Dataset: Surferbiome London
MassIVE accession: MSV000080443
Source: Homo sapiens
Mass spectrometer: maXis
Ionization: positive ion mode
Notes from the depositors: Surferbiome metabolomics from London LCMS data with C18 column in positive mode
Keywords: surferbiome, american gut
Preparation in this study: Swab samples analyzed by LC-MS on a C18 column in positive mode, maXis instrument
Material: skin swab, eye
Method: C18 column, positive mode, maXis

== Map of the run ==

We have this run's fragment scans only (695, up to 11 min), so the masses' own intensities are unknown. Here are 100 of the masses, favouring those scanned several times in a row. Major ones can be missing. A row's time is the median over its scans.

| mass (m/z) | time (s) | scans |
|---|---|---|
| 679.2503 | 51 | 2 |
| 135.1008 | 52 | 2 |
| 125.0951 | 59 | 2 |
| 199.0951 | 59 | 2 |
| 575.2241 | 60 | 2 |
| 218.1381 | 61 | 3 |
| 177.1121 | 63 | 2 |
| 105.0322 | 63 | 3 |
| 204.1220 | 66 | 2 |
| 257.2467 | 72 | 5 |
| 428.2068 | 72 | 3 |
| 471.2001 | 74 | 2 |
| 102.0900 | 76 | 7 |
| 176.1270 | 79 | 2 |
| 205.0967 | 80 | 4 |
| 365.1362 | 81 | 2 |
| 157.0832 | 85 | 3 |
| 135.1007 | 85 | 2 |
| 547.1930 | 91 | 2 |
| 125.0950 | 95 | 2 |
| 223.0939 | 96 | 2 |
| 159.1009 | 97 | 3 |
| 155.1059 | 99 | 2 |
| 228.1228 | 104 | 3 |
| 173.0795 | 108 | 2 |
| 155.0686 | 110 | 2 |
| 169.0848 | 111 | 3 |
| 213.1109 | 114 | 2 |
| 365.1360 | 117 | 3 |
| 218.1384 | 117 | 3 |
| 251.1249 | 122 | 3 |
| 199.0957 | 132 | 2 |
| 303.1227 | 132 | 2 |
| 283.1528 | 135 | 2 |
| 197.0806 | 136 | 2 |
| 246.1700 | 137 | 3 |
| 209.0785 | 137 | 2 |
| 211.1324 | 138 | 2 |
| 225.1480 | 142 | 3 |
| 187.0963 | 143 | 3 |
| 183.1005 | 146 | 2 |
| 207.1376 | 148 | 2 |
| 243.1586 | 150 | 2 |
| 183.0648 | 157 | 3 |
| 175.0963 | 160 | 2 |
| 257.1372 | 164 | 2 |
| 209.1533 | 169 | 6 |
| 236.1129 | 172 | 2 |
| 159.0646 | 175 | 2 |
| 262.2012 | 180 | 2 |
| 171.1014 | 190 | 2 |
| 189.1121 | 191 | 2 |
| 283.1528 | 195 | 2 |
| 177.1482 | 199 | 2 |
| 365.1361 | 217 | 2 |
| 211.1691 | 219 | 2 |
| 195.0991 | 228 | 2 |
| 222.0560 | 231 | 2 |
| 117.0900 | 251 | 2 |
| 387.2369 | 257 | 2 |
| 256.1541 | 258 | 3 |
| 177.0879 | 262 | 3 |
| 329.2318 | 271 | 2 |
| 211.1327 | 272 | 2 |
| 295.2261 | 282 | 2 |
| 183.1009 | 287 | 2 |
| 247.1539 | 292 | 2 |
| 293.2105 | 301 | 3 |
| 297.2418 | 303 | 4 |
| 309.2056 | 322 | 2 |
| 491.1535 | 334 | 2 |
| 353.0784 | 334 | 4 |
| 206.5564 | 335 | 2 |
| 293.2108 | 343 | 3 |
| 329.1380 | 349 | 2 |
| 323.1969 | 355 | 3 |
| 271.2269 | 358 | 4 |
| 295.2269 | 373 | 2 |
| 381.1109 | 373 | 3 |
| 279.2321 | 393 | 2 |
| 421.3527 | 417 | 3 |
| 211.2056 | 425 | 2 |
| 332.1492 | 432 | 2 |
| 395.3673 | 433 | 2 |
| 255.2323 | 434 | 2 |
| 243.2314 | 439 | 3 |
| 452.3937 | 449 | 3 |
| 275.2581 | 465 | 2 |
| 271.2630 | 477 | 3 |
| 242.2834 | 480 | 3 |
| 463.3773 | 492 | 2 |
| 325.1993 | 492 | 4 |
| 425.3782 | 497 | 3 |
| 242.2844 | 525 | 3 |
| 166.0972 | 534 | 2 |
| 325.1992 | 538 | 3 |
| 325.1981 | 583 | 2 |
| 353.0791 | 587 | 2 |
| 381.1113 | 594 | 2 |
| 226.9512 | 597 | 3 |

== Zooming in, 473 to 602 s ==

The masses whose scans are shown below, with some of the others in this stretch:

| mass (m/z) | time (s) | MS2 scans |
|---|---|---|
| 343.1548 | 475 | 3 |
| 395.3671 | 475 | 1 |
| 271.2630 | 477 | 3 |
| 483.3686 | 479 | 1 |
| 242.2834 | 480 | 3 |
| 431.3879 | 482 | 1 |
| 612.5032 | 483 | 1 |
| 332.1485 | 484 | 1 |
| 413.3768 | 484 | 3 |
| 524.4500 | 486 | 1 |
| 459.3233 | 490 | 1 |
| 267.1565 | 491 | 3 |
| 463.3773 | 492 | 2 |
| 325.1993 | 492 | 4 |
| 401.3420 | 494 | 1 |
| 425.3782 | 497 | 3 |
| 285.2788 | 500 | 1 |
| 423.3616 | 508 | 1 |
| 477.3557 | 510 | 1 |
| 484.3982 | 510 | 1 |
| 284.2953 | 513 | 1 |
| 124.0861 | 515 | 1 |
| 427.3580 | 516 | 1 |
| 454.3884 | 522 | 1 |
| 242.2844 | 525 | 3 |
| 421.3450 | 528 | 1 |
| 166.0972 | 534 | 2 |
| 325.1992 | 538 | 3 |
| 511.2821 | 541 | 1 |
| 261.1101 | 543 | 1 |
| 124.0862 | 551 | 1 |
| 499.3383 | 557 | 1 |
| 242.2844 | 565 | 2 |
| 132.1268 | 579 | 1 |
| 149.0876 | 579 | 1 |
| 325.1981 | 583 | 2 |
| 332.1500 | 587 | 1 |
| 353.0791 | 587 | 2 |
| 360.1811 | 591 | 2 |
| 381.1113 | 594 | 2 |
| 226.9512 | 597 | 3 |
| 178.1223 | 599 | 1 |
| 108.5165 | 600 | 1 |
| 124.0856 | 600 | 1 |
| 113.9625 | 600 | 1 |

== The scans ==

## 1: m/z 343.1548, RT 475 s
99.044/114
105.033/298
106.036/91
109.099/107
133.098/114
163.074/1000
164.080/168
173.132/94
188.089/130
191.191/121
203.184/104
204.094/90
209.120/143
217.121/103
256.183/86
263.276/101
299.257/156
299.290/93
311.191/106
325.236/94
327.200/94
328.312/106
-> [M+H]+ of C20H22O5; a weak lead is Di(propylene glycol) dibenzoate, CC(COCC(C)OC(=O)c1ccccc1)OC(=O)c1ccccc1 or something close to it.
Assigned peaks:
- 99.044: C5H7O2+
- 105.033: C7H5O+
- 163.074: C10H11O2+
- 173.132: C13H17+
- 217.121: C14H17O2+
Candidates for C20H22O5 [M+H]+, with the chance of each:
- Di(propylene glycol) dibenzoate, CC(COCC(C)OC(=O)c1ccccc1)OC(=O)c1ccccc1: 0.43
- 3-(3-benzoyloxypropoxy)propyl benzoate, O=C(OCCCOCCCOC(=O)c1ccccc1)c1ccccc1: 0.09
- 2-(2-benzoyloxypropoxy)propyl benzoate, CC(COC(=O)c1ccccc1)OCC(C)OC(=O)c1ccccc1: 0.08
- other: 0.40

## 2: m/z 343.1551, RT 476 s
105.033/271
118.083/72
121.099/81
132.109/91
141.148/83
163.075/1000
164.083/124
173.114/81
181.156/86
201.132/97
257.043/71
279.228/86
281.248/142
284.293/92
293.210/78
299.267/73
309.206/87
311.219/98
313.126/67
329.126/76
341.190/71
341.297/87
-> [M+H]+ of C20H22O5; probably Di(propylene glycol) dibenzoate, CC(COCC(C)OC(=O)c1ccccc1)OC(=O)c1ccccc1 or a near isomer.
Assigned peaks:
- 105.033: C7H5O+
- 163.075: C10H11O2+
- 164.083: C10H12O2+•
- 257.043: C14H9O5+ loss of C6H14
Candidates for C20H22O5 [M+H]+, with the chance of each:
- Di(propylene glycol) dibenzoate, CC(COCC(C)OC(=O)c1ccccc1)OC(=O)c1ccccc1: 0.43
- 3-(3-benzoyloxypropoxy)propyl benzoate, O=C(OCCCOCCCOC(=O)c1ccccc1)c1ccccc1: 0.08
- 2-(2-benzoyloxypropoxy)propyl benzoate, CC(COC(=O)c1ccccc1)OCC(C)OC(=O)c1ccccc1: 0.07
- other: 0.42

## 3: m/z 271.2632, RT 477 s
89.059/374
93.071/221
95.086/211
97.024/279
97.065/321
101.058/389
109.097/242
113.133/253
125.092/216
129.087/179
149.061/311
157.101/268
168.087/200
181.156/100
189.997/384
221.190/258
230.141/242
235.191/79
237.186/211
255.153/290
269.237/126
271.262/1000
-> Ion formula probably C17H35O2+.

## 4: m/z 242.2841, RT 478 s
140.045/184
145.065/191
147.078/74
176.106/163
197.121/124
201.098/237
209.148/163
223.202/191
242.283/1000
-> Ion formula probably C16H36N+.

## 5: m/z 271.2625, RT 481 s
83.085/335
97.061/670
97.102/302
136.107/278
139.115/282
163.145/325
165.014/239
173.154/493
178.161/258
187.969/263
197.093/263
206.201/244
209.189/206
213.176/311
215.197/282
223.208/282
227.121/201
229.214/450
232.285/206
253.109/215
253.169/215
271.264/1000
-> Ion formula probably C17H35O2+. Much of the strong signal is not assigned to this ion.

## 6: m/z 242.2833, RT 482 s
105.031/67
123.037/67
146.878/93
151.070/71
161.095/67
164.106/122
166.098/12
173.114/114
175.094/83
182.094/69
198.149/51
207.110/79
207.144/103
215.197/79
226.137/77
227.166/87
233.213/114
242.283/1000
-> Ion formula probably C16H36N+. This scan alone may not settle the call.

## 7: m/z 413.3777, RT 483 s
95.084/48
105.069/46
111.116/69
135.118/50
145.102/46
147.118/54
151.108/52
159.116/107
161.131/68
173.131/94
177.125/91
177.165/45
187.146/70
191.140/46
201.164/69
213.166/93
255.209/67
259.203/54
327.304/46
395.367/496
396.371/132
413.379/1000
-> The ion is C29H49O+. This scan alone may not settle the call.
Assigned peaks:
- 105.069: C8H9+
- 111.116: C8H15+
- 159.116: C12H15+
- 161.131: C12H17+
- 201.164: C15H21+
- 255.209: C19H27+
- 259.203: C18H27O+
- 327.304: C24H39+ loss of C5H10O
- 395.367: C29H47+ loss of H2O
- 413.379: C29H49O+ (precursor)
Candidates for C29H48O [M+H]+, with the chance of each:
- 24-Methylenelophenol, C=C(CCC(C)C1CCC2C3=CCC4C(C)C(O)CCC4(C)C3CCC21C)C(C)C: 0.21
- CC(C)CCCC(C)C1CCC2C3=CC=C4C(C)(C)C(O)CCC4(C)C3CCC21C: 0.12
- CC=C1CC2(C)C(=CCC3C2CCC2(C)C(C(C)CCCC(C)C)CCC32)CC1O: 0.04
- other: 0.63

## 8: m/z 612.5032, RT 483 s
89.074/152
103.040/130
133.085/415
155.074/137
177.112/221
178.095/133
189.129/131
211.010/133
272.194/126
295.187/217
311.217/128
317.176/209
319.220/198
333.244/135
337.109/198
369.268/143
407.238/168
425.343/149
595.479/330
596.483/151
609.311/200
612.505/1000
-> Ion formula probably C32H70NO9+. This scan alone may not settle the call.

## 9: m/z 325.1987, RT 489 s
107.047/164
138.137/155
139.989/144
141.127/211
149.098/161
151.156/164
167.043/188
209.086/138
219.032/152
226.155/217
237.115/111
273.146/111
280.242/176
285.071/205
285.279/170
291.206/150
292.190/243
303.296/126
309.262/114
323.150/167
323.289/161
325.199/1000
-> The ion is C16H30NaO5+. This scan alone may not settle the call. Much of the strong signal is not assigned to this ion.

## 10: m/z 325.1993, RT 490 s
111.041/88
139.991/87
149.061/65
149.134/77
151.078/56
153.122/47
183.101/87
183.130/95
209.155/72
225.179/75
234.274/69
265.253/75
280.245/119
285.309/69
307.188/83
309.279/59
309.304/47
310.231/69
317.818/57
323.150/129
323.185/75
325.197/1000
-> The ion is C16H30NaO5+.

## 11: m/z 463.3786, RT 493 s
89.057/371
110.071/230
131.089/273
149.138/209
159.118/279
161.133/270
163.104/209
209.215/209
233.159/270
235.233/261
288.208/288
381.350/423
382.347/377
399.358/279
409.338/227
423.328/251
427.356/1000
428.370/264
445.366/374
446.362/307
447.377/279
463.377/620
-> The ion is C29H51O4+. Much of the strong signal is not assigned to this ion.

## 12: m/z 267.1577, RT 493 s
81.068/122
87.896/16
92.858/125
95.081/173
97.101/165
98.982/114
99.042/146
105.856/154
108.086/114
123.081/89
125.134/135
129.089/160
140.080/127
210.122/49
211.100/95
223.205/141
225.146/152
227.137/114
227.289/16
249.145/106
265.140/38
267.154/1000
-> Precursor loses H2O to 249.145, C2H2O to 225.146. Small ions: 97.101 C7H13+.

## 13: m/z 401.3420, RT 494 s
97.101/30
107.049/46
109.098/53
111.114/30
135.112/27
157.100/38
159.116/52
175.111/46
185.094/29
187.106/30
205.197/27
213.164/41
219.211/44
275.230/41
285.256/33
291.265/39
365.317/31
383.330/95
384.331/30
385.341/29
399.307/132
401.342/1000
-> The ion is C27H45O2+.

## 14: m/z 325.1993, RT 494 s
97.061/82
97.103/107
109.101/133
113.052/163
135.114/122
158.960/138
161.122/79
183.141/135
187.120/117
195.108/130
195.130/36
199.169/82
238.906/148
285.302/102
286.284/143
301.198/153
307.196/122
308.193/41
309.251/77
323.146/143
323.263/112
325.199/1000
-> The ion is C16H30NaO5+. This scan alone may not settle the call.

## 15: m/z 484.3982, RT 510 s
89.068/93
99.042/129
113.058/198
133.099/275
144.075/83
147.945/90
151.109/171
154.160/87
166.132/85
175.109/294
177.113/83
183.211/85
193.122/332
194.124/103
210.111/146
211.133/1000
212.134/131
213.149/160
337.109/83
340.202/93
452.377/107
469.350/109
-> Ion formula probably C28H54NO5+. This scan alone may not settle the call.
Assigned peaks:
- 183.211: C13H27+
- 193.122: C12H17O2+
- 210.111: C11H16NO3+
- 211.133: C12H19O3+
- 213.149: C12H21O3+

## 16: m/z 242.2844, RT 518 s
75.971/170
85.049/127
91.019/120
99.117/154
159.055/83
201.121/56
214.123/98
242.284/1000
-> The ion is C16H36N+.

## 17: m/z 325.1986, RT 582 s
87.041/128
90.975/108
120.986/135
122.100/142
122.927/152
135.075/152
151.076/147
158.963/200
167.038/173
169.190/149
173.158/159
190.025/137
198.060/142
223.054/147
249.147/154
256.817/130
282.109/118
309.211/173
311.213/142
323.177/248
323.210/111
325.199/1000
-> Not annotated.

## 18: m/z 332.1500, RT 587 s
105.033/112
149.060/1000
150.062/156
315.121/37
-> [M+NH4]+ of C18H18O5, probably Diethylene glycol dibenzoate, O=C(OCCOCCOC(=O)c1ccccc1)c1ccccc1. This scan alone may not settle the call.
Assigned peaks:
- 105.033: C7H5O+ benzoyl
- 149.060: C9H9O2+
Candidates for C18H18O5 [M+NH4]+, with the chance of each:
- Diethylene glycol dibenzoate, O=C(OCCOCCOC(=O)c1ccccc1)c1ccccc1: 0.73
- other: 0.27

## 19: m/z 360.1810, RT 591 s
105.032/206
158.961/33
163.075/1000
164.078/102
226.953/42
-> Ion formula probably C20H26NO5+. This scan alone may not settle the call.
Assigned peaks:
- 163.075: C10H11O2+

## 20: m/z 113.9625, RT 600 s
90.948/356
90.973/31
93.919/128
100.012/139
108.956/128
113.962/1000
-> Likely inorganic or metal-containing ion.

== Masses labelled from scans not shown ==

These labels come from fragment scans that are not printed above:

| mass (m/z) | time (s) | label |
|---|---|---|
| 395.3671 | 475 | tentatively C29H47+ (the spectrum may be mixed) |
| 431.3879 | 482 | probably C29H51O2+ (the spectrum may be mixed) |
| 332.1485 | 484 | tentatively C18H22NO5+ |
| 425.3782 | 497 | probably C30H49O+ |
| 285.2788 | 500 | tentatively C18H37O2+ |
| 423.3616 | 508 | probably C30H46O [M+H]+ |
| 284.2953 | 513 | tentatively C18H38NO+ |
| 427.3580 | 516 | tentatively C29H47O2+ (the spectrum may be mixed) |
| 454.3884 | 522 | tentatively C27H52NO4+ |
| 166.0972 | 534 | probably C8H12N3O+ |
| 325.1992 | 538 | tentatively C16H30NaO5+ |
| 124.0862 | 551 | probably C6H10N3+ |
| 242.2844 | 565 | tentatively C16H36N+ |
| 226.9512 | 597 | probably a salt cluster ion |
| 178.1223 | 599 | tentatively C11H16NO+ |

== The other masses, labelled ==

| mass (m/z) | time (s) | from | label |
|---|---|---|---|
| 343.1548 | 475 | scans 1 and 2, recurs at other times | likely Di(propylene glycol) dibenzoate or an isomer, C20H22O5 [M+H]+, usually a lab contaminant (perhaps background, or a peak's tail) |
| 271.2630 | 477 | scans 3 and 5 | tentatively C17H35O2+ |
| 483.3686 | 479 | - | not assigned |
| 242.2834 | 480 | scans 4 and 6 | tentatively C16H36N+ |
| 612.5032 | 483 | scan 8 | tentatively C32H70NO9+ |
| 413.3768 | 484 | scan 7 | probably C29H49O+ |
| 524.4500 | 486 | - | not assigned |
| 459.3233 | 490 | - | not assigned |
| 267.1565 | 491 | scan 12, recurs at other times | not assigned (perhaps background, or a peak's tail) |
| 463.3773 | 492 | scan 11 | probably C29H51O4+ (the spectrum may be mixed) |
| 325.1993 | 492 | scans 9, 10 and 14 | probably C16H30NaO5+ (the spectrum may be mixed) |
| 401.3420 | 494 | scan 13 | probably C27H45O2+ |
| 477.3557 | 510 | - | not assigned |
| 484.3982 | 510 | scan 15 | tentatively C28H54NO5+ |
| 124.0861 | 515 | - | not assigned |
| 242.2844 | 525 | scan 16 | probably C16H36N+ |
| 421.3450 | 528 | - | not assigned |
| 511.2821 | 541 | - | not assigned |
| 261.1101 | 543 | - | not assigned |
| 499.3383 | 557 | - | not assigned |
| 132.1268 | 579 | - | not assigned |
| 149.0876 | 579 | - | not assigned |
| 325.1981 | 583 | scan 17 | not assigned |
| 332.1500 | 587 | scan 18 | likely Diethylene glycol dibenzoate, C18H18O5 [M+NH4]+, usually a lab contaminant |
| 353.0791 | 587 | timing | probably [M+K]+ of the molecule that gives 332.1500 (likely Diethylene glycol dibenzoate), usually a lab contaminant |
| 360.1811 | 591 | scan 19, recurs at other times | tentatively C20H26NO5+ (perhaps background, or a peak's tail) |
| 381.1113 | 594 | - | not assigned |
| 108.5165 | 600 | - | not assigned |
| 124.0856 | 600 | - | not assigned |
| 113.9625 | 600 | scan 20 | probably an inorganic or metal-containing ion |

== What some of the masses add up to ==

- At 587 s, 2 masses probably come from one molecule, likely Diethylene glycol dibenzoate (C18H18O5), usually a lab contaminant: 332.1500 [M+NH4]+ and 353.0791 [M+K]+.